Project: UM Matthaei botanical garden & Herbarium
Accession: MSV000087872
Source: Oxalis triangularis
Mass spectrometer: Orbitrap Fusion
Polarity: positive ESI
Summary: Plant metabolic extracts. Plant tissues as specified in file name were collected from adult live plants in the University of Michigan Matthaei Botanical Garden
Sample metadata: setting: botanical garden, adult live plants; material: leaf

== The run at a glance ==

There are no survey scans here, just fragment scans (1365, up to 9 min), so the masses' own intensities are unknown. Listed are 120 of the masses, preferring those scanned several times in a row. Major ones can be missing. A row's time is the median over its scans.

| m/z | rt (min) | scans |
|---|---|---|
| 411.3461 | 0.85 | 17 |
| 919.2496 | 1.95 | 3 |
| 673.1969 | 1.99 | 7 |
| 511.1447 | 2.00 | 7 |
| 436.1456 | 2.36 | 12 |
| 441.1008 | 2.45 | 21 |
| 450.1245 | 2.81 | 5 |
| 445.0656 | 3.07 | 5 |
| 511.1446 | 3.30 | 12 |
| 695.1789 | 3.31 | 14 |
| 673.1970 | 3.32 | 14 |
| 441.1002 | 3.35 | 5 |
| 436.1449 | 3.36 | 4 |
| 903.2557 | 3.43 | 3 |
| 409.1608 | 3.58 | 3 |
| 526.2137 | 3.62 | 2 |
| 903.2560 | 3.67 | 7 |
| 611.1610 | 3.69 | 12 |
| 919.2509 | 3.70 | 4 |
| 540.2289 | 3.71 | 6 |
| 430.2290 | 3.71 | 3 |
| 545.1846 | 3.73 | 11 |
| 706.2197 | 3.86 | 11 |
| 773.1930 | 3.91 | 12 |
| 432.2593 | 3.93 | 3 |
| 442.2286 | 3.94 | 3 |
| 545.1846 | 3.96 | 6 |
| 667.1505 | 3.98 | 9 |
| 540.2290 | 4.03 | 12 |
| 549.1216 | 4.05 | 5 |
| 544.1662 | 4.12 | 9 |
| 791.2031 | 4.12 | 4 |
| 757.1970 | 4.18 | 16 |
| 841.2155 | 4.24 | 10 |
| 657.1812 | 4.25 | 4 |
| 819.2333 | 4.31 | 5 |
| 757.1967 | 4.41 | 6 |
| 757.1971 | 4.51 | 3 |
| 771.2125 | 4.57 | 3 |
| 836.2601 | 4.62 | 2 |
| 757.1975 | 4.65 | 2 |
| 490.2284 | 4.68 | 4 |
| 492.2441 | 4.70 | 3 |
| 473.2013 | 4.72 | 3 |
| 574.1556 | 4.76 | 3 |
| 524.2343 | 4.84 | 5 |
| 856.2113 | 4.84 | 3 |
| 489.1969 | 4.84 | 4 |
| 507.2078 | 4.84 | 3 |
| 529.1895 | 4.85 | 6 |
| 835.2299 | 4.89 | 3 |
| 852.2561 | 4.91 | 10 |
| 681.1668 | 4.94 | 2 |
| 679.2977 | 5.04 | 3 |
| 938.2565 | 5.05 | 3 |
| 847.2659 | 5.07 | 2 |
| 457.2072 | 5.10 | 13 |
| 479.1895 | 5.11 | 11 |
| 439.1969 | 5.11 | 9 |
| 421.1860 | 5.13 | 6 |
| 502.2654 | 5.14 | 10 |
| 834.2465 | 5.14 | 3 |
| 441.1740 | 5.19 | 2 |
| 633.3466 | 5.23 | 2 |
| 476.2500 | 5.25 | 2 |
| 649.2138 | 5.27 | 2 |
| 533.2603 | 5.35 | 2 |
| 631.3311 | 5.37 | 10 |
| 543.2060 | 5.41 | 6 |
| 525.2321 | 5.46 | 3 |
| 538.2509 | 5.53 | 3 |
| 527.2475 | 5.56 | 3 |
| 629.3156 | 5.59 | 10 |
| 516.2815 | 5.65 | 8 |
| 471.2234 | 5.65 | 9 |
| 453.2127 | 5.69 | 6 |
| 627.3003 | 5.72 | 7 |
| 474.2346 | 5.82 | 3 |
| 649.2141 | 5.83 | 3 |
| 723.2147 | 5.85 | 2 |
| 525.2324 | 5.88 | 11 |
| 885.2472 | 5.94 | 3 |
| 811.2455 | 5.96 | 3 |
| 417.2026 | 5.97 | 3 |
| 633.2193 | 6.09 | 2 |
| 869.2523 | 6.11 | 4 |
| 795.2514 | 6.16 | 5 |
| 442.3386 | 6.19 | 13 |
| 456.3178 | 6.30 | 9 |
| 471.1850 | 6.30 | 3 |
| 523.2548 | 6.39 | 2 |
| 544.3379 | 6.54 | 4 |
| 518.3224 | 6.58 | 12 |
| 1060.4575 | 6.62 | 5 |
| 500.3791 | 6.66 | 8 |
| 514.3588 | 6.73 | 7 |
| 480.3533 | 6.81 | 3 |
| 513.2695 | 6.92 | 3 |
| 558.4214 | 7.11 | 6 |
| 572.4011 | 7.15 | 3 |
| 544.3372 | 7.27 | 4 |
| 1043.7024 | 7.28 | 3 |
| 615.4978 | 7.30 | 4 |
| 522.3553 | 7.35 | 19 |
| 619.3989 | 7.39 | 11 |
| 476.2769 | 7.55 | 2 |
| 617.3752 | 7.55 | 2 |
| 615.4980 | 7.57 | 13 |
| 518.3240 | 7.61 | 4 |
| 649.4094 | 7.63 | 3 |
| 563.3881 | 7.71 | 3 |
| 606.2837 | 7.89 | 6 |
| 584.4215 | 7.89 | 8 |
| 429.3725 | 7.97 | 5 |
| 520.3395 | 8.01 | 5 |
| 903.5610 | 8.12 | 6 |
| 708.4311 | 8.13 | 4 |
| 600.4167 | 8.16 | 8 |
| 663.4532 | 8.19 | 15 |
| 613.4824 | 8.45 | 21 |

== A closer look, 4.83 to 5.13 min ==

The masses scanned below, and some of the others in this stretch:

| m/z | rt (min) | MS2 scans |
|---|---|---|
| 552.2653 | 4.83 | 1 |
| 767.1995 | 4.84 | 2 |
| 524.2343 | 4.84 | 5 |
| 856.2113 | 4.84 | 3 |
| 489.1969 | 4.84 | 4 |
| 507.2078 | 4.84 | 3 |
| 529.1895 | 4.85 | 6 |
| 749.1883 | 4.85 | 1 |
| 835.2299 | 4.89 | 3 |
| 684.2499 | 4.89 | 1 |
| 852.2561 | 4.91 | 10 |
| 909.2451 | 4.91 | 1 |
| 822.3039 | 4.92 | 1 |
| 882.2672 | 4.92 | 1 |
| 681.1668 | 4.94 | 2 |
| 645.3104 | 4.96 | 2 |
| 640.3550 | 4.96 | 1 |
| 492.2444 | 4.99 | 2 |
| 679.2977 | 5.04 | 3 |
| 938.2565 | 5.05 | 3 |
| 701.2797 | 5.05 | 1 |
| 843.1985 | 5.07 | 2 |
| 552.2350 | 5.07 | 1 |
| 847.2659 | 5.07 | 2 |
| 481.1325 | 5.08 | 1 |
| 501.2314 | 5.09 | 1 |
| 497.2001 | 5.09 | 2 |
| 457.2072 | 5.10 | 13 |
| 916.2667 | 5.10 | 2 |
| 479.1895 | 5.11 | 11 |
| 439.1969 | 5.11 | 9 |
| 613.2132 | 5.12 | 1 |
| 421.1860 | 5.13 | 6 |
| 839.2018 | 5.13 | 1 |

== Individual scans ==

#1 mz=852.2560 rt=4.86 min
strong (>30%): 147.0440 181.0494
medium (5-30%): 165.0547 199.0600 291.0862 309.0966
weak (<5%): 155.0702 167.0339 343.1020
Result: Likely formula C38H42O21 ([M+NH4]+, ion C38H46NO21+). Likely class: Tannins.
Annotated peaks:
- 147.0440: C9H7O2+
- 155.0702: C8H11O3+
- 165.0547: C9H9O3+
- 167.0339: C8H7O4+
- 181.0494: C9H9O4+
- 199.0600: C9H11O5+
- 291.0862: C15H15O6+
- 309.0966: C15H17O7+

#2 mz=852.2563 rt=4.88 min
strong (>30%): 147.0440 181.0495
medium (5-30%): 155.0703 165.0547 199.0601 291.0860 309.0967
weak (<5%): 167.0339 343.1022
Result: Likely formula C38H42O21 ([M+NH4]+, ion C38H46NO21+). Likely class: Tannins.
Annotated peaks:
- 147.0440: C9H7O2+
- 155.0703: C8H11O3+
- 165.0547: C9H9O3+
- 167.0339: C8H7O4+
- 181.0495: C9H9O4+
- 199.0601: C9H11O5+
- 291.0860: C15H15O6+
- 309.0967: C15H17O7+

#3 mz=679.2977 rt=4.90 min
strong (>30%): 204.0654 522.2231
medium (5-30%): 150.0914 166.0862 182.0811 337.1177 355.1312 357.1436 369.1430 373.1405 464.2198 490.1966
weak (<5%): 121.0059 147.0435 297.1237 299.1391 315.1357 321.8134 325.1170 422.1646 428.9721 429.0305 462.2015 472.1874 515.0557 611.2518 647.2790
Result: Likely formula C35H42N4O10 ([M+H]+, ion C35H43N4O10+). Likely class: Tetrapyrroles and derivatives.
Annotated peaks:
- 150.0914: C9H12NO+
- 166.0862: C9H12NO2+
- 182.0811: C9H12NO3+
- 204.0654: C11H10NO3+
- 337.1177: C19H17N2O4+
- 355.1312: C19H19N2O5+
- 357.1436: C16H23NO8+•
- 373.1405: C19H21N2O6+
- 464.2198: C26H30N3O5+
- 522.2231: C28H32N3O7+
- 611.2518: C34H35N4O7+
Chance of each structure for C35H42N4O10 [M+H]+:
- Hv-NCC-1, COC(=O)C1C(=O)c2c([nH]c(Cc3[nH]c(C=O)c(C)c3CCO)c2C)C1c1[nH]c(CC2NC(=O)C(C(O)CO)=C2C)c(C)c1CCC(=O)O (0.48)
- none of these (0.52)

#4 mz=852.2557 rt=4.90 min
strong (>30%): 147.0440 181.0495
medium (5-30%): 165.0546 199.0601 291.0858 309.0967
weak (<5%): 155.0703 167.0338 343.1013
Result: Likely formula C38H42O21 ([M+NH4]+, ion C38H46NO21+). Likely class: Tannins.
Annotated peaks:
- 147.0440: C9H7O2+
- 155.0703: C8H11O3+
- 165.0546: C9H9O3+
- 167.0338: C8H7O4+
- 181.0495: C9H9O4+
- 199.0601: C9H11O5+
- 291.0858: C15H15O6+
- 309.0967: C15H17O7+

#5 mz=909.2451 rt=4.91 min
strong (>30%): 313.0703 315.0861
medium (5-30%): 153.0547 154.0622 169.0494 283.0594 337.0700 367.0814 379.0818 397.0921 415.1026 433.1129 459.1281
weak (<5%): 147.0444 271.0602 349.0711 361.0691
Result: Best ion formula, uncertain: C42H46NaO21+. Another ion of the same compound would help confirm this.
Annotated peaks:
- 153.0547: C8H9O3+
- 154.0622: C8H10O3+•
- 169.0494: C8H9O4+
- 271.0602: C15H11O5+
- 283.0594: C14H12NaO5+
- 379.0818: C21H15O7+

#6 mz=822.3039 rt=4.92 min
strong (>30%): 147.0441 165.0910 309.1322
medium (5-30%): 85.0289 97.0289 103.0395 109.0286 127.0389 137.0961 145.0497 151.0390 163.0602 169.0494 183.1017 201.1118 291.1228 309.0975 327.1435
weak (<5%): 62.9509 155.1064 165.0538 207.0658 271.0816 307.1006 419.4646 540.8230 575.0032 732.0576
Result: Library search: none. No confident formula. Fragments with one fitting formula: 109.0286 C6H5O2+, 103.0395 C4H7O3+, 97.0289 C5H5O2+, 85.0289 C4H5O2+.

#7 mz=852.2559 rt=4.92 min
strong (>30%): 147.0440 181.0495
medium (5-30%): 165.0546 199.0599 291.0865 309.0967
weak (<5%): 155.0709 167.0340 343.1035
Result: Likely formula C38H42O21 ([M+NH4]+, ion C38H46NO21+). Likely class: Tannins.
Annotated peaks:
- 147.0440: C9H7O2+
- 155.0709: C8H11O3+
- 165.0546: C9H9O3+
- 167.0340: C8H7O4+
- 181.0495: C9H9O4+
- 199.0599: C9H11O5+
- 291.0865: C15H15O6+
- 309.0967: C15H17O7+

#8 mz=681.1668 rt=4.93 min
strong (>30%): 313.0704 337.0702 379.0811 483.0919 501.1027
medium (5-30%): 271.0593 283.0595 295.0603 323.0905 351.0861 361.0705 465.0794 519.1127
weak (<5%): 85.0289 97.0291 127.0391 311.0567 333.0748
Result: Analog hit: Vitexin 2''-O-beta-D-glucoside | O=c1cc(-c2ccc(O)cc2)oc2c(C3OC(CO)C(O)C(O)C3OC3OC(CO)C(O)C(O)C3O)c(O)cc(O)c12 | [M+H]+ | delta +86.0004 | +C3H2O3. Likely C30H32O18, observed as [M+H]+. Treat the relationship as a lead only.
Annotated peaks:
- 85.0289: C4H5O2+
- 97.0291: C5H5O2+
- 127.0391: C6H7O3+
- 295.0603: C17H11O5+
- 311.0567: C17H11O6+
- 313.0704: C17H13O6+
- 337.0702: C19H13O6+
- 351.0861: C20H15O6+
- 361.0705: C21H13O6+
- 379.0811: C21H15O7+
- 483.0919: C24H19O11+
- 501.1027: C24H21O12+
- 519.1127: C24H23O13+

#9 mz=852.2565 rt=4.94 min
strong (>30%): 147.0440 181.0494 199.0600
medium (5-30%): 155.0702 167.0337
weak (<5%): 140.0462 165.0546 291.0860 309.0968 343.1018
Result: Likely formula C38H42O21 ([M+NH4]+, ion C38H46NO21+). Likely class: Tannins.
Annotated peaks:
- 147.0440: C9H7O2+
- 155.0702: C8H11O3+
- 167.0337: C8H7O4+
- 181.0494: C9H9O4+
- 199.0600: C9H11O5+

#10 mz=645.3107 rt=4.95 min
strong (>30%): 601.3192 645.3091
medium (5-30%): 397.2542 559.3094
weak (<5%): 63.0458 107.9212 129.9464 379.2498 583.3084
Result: Best ion formula, uncertain: C29H50NaO14+. A better scan would help confirm this.
Annotated peaks:
- 559.3094: C26H48NaO11+ (loss of C3H2O3)
- 601.3192: C28H50NaO12+ (loss of CO2)
- 645.3091: C29H50NaO14+ precursor

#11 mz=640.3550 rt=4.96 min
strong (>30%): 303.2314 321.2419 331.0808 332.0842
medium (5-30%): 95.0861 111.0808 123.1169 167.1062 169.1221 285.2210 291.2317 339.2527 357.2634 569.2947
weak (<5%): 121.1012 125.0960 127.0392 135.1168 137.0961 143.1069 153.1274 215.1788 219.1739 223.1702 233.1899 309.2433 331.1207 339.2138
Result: Best ion formula, uncertain: C29H54NO14+. Another ion of the same compound would help confirm this.
Annotated peaks:
- 95.0861: C7H11+
- 111.0808: C7H11O+
- 123.1169: C9H15+
- 127.0392: C6H7O3+
- 137.0961: C9H13O+
- 167.1062: C10H15O2+
- 169.1221: C10H17O2+
- 233.1899: C16H25O+
- 285.2210: C20H29O+
- 291.2317: C19H31O2+
- 303.2314: C20H31O2+
- 321.2419: C20H33O3+
- 331.0808: C17H15O7+
- 339.2527: C20H35O4+
- 357.2634: C20H37O5+
- 569.2947: C29H45O11+

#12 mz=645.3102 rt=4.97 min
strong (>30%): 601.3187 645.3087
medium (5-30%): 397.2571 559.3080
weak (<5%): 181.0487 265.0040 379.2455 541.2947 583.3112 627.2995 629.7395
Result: Best ion formula, uncertain: C29H50NaO14+. A better scan would help confirm this.
Annotated peaks:
- 397.2571: C20H38NaO6+
- 559.3080: C26H48NaO11+ (loss of C3H2O3)
- 601.3187: C28H50NaO12+ (loss of CO2)
- 627.2995: C29H48NaO13+ (loss of H2O)
- 645.3087: C29H50NaO14+ precursor

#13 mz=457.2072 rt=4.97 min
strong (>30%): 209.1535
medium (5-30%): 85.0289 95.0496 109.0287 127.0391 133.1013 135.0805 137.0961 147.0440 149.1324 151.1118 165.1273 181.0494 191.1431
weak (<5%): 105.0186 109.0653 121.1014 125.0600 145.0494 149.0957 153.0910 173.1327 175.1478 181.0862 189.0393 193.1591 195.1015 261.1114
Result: Likely formula C22H32O10 ([M+H]+, ion C22H33O10+).
Annotated peaks:
- 85.0289: C4H5O2+
- 95.0496: C6H7O+
- 109.0287: C6H5O2+
- 127.0391: C6H7O3+
- 133.1013: C10H13+
- 135.0805: C9H11O+
- 137.0961: C9H13O+
- 147.0440: C9H7O2+
- 149.1324: C11H17+
- 151.1118: C10H15O+
- 165.1273: C11H17O+
- 181.0494: C9H9O4+
- 191.1431: C13H19O+
- 195.1015: C11H15O3+
- 209.1535: C13H21O2+
Chance of each structure for C22H32O10 [M+H]+:
- CC1=CC(=O)CC(C)(C)C1C=CC(C)OC1OC(COC(=O)CC(=O)O)C(O)C(O)C1O (in silico) (0.15)
- none of these (0.85)

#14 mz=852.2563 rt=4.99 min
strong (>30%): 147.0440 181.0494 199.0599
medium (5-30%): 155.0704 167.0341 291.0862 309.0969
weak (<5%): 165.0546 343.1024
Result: Likely formula C38H42O21 ([M+NH4]+, ion C38H46NO21+). Likely class: Tannins.
Annotated peaks:
- 147.0440: C9H7O2+
- 155.0704: C8H11O3+
- 167.0341: C8H7O4+
- 181.0494: C9H9O4+
- 199.0599: C9H11O5+
- 291.0862: C15H15O6+
- 309.0969: C15H17O7+

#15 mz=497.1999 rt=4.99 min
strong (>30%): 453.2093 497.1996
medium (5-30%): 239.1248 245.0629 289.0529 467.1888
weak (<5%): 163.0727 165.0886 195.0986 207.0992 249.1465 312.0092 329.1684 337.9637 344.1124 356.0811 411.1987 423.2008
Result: Best ion formula, uncertain: C22H34NaO11+. Another ion of the same compound would help confirm this.
Annotated peaks:
- 163.0727: C8H12NaO2+
- 165.0886: C8H14NaO2+
- 207.0992: C10H16NaO3+
- 245.0629: C8H14NaO7+
- 249.1465: C13H22NaO3+
- 289.0529: C9H14NaO9+
- 411.1987: C19H32NaO8+ (loss of C3H2O3)
- 423.2008: C20H32NaO8+ (loss of C2H2O3)
- 453.2093: C21H34NaO9+ (loss of CO2)
- 467.1888: C21H32NaO10+ (loss of CH2O)
- 497.1996: C22H34NaO11+ precursor

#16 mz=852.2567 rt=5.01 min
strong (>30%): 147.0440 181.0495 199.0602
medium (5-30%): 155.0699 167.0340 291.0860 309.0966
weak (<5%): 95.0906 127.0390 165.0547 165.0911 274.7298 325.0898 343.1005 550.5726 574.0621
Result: Likely formula C38H42O21 ([M+NH4]+, ion C38H46NO21+). Likely class: Tannins.
Annotated peaks:
- 147.0440: C9H7O2+
- 155.0699: C8H11O3+
- 165.0911: C10H13O2+
- 167.0340: C8H7O4+
- 181.0495: C9H9O4+
- 199.0602: C9H11O5+
- 291.0860: C15H15O6+
- 309.0966: C15H17O7+

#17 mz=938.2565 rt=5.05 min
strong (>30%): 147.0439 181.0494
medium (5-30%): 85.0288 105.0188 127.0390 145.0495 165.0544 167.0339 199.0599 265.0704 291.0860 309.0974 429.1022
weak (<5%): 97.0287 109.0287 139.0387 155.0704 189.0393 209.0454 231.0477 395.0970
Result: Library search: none. No confident formula. Fragments with one fitting formula: 105.0188 C3H5O4+, 85.0288 C4H5O2+.

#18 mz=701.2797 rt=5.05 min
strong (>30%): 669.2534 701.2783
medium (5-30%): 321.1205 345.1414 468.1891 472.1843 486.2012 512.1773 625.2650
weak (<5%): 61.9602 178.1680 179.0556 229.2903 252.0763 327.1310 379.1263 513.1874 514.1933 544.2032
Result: Comes out with scan 3, and the two masses fit one molecule, C35H42N4O10, as [M+H]+ there and [M+Na]+ here. That would make the ion C35H42N4NaO10+.
Annotated peaks:
- 345.1414: C13H21N4O7+
- 472.1843: C25H27N3NaO5+
- 486.2012: C26H29N3NaO5+
- 512.1773: C24H29N2NaO9+•
- 669.2534: C34H38N4NaO9+ (loss of CH4O)
- 701.2783: C35H42N4NaO10+ precursor
Chance of each structure for C35H42N4O10 [M+Na]+:
- Hv-NCC-1, COC(=O)C1C(=O)c2c([nH]c(Cc3[nH]c(C=O)c(C)c3CCO)c2C)C1c1[nH]c(CC2NC(=O)C(C(O)CO)=C2C)c(C)c1CCC(=O)O (0.40)
- none of these (0.60)

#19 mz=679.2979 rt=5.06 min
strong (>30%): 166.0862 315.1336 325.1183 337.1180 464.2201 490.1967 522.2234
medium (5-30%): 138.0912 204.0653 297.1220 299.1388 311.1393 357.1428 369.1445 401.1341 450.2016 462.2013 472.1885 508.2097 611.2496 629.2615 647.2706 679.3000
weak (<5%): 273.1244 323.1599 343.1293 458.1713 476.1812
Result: Tentatively Hv-NCC-1, COC(=O)C1C(=O)c2c([nH]c(Cc3[nH]c(C=O)c(C)c3CCO)c2C)C1c1[nH]c(CC2NC(=O)C(C(O)CO)=C2C)c(C)c1CCC(=O)O (C35H42N4O10, [M+H]+). Likely class: Tetrapyrroles and derivatives.
Annotated peaks:
- 138.0912: C8H12NO+
- 166.0862: C9H12NO2+
- 204.0653: C11H10NO3+
- 273.1244: C15H17N2O3+
- 299.1388: C17H19N2O3+
- 311.1393: C18H19N2O3+
- 315.1336: C17H19N2O4+
- 323.1599: C16H23N2O5+
- 325.1183: C18H17N2O4+
- 337.1180: C19H17N2O4+
- 343.1293: C18H19N2O5+
- 369.1445: C20H21N2O5+
- 401.1341: C20H21N2O7+
- 458.1713: C26H24N3O5+
- 464.2201: C26H30N3O5+
- 472.1885: C27H26N3O5+
- 476.1812: C26H26N3O6+
- 490.1967: C27H28N3O6+
- 508.2097: C27H30N3O7+
- 522.2234: C28H32N3O7+
- 629.2615: C34H37N4O8+
- 647.2706: C34H39N4O9+ (loss of CH4O)
- 679.3000: C35H43N4O10+ precursor
Chance of each structure for C35H42N4O10 [M+H]+:
- Hv-NCC-1, COC(=O)C1C(=O)c2c([nH]c(Cc3[nH]c(C=O)c(C)c3CCO)c2C)C1c1[nH]c(CC2NC(=O)C(C(O)CO)=C2C)c(C)c1CCC(=O)O (0.66)
- none of these (0.34)

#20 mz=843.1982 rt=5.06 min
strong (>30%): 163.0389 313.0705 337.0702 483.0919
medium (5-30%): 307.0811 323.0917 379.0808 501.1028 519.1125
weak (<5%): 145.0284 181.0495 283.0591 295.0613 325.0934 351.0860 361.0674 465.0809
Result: Likely formula C39H38O21 ([M+H]+, ion C39H39O21+). Likely class: Flavonoids.
Annotated peaks:
- 163.0389: C9H7O3+
- 307.0811: C15H15O7+
- 313.0705: C17H13O6+
- 323.0917: C19H15O5+
- 325.0934: C15H17O8+
- 337.0702: C19H13O6+
- 379.0808: C21H15O7+
- 483.0919: C24H19O11+
- 501.1028: C24H21O12+
- 519.1125: C24H23O13+
Chance of each structure for C39H38O21 [M+H]+:
- O=C(O)CC(=O)OCC1OC(c2c(OC3OC(COC(=O)C=Cc4ccc(O)c(O)c4)C(O)C(O)C3O)cc3oc(-c4ccc(O)cc4)cc(=O)c3c2O)C(O)C(O)C1O (in silico) (0.10)
- O=C(O)CC(=O)OCC1OC(c2c(O)cc3oc(-c4ccc(O)cc4)cc(=O)c3c2O)C(OC2OC(COC(=O)C=Cc3ccc(O)c(O)c3)C(O)C(O)C2O)C(O)C1O (in silico) (0.03)
- none of these (0.87)

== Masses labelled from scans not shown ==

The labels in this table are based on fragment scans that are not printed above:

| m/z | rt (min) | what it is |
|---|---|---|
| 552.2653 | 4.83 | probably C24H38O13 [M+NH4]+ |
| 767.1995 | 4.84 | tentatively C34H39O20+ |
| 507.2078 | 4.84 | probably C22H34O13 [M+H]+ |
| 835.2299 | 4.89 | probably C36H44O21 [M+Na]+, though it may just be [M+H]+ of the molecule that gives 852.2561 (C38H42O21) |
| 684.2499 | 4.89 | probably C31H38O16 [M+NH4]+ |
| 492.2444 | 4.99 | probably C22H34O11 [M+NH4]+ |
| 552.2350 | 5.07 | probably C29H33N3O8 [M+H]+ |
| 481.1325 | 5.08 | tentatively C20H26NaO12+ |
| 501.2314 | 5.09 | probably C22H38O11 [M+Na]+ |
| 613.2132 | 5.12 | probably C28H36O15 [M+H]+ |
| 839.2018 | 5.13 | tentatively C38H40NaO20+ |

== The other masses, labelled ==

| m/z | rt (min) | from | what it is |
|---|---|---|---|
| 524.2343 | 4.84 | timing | probably [M+NH4]+ of the molecule that gives 507.2078 (C22H34O13) |
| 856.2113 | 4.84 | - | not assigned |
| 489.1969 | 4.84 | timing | probably [M+H-H2O]+ of the molecule that gives 507.2078 (C22H34O13) |
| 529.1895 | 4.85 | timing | probably [M+Na]+ of the molecule that gives 507.2078 (C22H34O13) |
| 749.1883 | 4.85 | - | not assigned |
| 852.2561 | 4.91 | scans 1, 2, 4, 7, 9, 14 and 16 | probably C38H42O21 [M+NH4]+ |
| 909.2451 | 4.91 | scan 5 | tentatively C42H46NaO21+ |
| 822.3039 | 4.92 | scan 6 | not assigned |
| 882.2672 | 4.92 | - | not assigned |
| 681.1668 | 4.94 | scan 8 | probably C30H32O18 [M+H]+ |
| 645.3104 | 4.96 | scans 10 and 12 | tentatively C29H50NaO14+ |
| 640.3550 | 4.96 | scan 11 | tentatively C29H54NO14+ |
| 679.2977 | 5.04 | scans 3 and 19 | tentatively Hv-NCC-1, C35H42N4O10 [M+H]+ |
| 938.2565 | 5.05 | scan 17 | not assigned |
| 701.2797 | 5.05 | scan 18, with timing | probably [M+Na]+ of the molecule that gives 679.2977 (tentatively Hv-NCC-1) |
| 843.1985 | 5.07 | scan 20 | probably C39H38O21 [M+H]+ |
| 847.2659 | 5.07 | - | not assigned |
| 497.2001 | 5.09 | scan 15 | tentatively C22H34NaO11+ |
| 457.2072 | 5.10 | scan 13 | probably C22H32O10 [M+H]+ |
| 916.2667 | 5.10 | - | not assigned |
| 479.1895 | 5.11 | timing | probably [M+Na]+ of the molecule that gives 457.2072 (C22H32O10) |
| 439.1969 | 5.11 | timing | probably [M+H-H2O]+ of the molecule that gives 457.2072 (C22H32O10) |
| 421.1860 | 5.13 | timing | probably [M+H-2H2O]+ of the molecule that gives 457.2072 (C22H32O10) |

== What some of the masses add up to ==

- At 4.84 min, 4 masses probably come from one molecule, C22H34O13: 507.2078 [M+H]+, 529.1895 [M+Na]+, 524.2343 [M+NH4]+ and 489.1969 [M+H-H2O]+.
- At 5.04 min, 2 masses probably come from one molecule, tentatively Hv-NCC-1 (C35H42N4O10): 679.2977 [M+H]+ and 701.2797 [M+Na]+.
- At 5.10 min, 4 masses probably come from one molecule, C22H32O10: 457.2072 [M+H]+, 479.1895 [M+Na]+, 439.1969 [M+H-H2O]+ and 421.1860 [M+H-2H2O]+.